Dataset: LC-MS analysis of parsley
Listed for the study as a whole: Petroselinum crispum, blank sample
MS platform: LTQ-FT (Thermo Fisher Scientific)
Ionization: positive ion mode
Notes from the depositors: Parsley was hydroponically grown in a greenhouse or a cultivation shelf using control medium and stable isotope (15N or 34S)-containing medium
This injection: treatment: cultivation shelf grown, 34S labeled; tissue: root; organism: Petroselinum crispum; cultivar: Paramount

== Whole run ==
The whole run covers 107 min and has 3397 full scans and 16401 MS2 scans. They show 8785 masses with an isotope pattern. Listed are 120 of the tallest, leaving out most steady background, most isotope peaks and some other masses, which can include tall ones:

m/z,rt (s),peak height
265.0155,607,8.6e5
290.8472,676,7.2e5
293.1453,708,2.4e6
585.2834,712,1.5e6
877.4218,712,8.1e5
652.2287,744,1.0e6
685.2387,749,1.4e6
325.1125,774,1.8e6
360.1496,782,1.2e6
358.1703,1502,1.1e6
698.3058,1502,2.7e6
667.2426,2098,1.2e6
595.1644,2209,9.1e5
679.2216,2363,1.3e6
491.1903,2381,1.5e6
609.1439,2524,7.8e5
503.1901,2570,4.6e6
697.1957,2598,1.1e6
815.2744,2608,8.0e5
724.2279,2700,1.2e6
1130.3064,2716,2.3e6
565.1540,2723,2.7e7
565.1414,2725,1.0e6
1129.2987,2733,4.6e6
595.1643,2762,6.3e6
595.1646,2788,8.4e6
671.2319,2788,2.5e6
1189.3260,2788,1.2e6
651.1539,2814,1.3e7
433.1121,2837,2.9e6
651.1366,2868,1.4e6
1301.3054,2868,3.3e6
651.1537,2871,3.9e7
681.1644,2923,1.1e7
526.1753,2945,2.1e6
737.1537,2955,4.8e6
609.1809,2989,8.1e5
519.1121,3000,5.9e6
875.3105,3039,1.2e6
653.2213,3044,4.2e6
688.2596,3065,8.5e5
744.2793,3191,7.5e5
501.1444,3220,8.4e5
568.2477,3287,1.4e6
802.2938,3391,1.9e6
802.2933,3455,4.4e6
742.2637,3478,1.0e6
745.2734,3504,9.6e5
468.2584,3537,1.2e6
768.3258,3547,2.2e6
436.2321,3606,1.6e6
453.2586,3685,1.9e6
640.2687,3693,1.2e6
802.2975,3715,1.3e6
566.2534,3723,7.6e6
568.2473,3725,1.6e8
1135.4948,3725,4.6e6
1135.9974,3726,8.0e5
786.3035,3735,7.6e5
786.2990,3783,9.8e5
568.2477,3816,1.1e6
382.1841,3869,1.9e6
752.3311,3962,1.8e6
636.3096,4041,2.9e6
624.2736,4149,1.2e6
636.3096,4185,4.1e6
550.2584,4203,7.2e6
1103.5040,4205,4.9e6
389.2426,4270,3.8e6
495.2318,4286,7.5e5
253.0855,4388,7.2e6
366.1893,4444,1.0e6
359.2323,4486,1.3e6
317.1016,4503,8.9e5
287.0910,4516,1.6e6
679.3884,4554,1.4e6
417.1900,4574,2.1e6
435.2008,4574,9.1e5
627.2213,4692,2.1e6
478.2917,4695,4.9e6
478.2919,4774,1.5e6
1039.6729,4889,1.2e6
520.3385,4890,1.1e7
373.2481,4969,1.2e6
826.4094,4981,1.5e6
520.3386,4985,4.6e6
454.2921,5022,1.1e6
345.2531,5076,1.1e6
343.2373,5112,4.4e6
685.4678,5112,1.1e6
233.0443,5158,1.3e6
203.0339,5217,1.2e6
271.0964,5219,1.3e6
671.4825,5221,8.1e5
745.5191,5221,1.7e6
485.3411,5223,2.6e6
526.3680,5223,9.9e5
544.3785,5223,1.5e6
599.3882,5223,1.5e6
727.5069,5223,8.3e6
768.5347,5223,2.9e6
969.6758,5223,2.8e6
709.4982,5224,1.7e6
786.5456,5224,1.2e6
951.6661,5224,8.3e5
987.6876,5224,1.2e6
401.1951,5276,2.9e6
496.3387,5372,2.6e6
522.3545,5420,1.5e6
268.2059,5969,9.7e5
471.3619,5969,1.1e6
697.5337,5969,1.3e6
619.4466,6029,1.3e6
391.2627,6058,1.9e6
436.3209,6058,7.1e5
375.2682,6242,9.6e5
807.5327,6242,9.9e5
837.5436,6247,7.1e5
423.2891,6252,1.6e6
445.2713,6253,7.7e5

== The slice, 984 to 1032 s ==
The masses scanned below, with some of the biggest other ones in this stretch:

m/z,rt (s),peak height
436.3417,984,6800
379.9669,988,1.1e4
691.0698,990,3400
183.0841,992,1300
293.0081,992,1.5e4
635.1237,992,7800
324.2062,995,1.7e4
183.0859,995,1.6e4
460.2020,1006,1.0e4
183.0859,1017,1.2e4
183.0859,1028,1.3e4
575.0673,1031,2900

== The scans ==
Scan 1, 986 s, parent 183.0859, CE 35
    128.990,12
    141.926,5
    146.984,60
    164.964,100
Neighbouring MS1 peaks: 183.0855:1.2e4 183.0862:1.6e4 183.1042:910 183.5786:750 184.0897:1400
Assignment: Tentative composition C6H15O6+. This scan alone may not settle the call. Some main peaks are unassigned, so the spectrum may be mixed.

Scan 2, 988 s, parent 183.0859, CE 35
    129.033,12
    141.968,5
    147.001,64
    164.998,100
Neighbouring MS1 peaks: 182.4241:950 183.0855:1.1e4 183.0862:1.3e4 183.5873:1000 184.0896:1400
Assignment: Tentative composition C6H15O6+. This scan alone may not settle the call. Some main peaks are unassigned, so the spectrum may be mixed. The spectrum may be mixed.

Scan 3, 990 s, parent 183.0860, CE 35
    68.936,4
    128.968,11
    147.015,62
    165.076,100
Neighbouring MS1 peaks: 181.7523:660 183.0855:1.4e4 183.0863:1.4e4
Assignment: Mass differences fit H2O to 165.076. Tentative composition C6H15O6+. This scan alone may not settle the call. (p = 0.70) The spectrum may be mixed.
Structure candidates for C6H14O6 [M+H]+, most likely first: 15% Mannitol, OCC(O)C(O)C(O)C(O)CO; 85% none of these

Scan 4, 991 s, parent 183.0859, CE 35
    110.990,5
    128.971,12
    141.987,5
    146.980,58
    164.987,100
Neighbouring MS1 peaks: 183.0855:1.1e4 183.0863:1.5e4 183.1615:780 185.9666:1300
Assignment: Tentative composition C6H15O6+. This scan alone may not settle the call. Some main peaks are unassigned, so the spectrum may be mixed.

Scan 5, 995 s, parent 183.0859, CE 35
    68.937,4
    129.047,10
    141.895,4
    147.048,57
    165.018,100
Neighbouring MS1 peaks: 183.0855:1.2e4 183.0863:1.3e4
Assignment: Tentative composition C6H15O6+. This scan alone may not settle the call. Some main peaks are unassigned, so the spectrum may be mixed.

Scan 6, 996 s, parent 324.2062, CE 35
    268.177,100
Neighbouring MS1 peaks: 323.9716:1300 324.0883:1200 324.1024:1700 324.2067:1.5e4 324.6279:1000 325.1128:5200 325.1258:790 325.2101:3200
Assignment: Tentative composition C20H26N3O+. Some main peaks are unassigned, so the spectrum may be mixed.

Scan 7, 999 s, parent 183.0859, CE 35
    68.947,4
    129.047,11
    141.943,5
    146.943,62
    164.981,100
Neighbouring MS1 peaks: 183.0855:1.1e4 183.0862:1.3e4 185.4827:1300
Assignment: Tentative composition C6H15O6+. This scan alone may not settle the call. Some main peaks are unassigned, so the spectrum may be mixed.

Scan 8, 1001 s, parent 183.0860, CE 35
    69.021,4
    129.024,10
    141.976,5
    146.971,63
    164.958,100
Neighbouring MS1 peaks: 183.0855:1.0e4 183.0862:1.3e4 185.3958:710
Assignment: Tentative composition C6H15O6+. This scan alone may not settle the call. Some main peaks are unassigned, so the spectrum may be mixed.

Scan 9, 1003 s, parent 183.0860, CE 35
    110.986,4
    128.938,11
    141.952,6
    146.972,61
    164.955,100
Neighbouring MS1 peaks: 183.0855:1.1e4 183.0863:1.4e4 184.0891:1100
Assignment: Tentative composition C6H15O6+. This scan alone may not settle the call. Some main peaks are unassigned, so the spectrum may be mixed.

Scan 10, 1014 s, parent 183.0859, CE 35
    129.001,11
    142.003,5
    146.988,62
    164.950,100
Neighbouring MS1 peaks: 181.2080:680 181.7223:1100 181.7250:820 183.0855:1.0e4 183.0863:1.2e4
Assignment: Tentative composition C6H15O6+. This scan alone may not settle the call. Some main peaks are unassigned, so the spectrum may be mixed. The spectrum may be mixed.

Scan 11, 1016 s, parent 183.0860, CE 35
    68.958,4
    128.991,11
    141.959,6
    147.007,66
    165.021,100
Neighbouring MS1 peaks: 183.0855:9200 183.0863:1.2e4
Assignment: Tentative composition C6H15O6+. This scan alone may not settle the call. Some main peaks are unassigned, so the spectrum may be mixed.

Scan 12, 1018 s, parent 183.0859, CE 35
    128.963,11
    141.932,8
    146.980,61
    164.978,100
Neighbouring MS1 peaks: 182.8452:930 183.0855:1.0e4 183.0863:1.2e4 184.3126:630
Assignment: Tentative composition C6H15O6+. This scan alone may not settle the call. Some main peaks are unassigned, so the spectrum may be mixed.

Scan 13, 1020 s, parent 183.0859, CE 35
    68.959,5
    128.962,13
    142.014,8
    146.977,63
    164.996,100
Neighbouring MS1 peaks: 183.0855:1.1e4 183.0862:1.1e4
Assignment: Tentative composition C6H15O6+. This scan alone may not settle the call. Some main peaks are unassigned, so the spectrum may be mixed. The spectrum may be mixed.

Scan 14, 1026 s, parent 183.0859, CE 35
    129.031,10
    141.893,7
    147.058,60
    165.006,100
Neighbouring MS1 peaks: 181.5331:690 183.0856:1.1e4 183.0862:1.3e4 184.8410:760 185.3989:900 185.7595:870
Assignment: Tentative composition C6H15O6+. This scan alone may not settle the call. Some main peaks are unassigned, so the spectrum may be mixed.

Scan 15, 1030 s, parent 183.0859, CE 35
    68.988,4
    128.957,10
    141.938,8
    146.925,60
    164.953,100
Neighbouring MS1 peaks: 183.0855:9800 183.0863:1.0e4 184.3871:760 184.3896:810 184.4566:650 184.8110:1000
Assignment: Tentative composition C6H15O6+. This scan alone may not settle the call. Some main peaks are unassigned, so the spectrum may be mixed.

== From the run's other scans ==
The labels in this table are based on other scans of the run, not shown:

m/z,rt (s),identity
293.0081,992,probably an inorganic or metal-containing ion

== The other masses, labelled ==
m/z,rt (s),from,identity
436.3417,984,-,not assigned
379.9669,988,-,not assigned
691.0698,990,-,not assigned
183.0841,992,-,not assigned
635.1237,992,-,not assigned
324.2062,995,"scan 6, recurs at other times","tentatively C20H26N3O+ (the spectrum may be mixed) (perhaps background, or a peak's tail)"
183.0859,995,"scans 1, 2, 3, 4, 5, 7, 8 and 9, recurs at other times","tentatively C6H15O6+ (the spectrum may be mixed) (perhaps background, or a peak's tail)"
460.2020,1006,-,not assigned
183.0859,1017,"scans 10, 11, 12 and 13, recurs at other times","tentatively C6H15O6+ (the spectrum may be mixed) (perhaps background, or a peak's tail)"
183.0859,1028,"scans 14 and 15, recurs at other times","tentatively C6H15O6+ (the spectrum may be mixed) (perhaps background, or a peak's tail)"
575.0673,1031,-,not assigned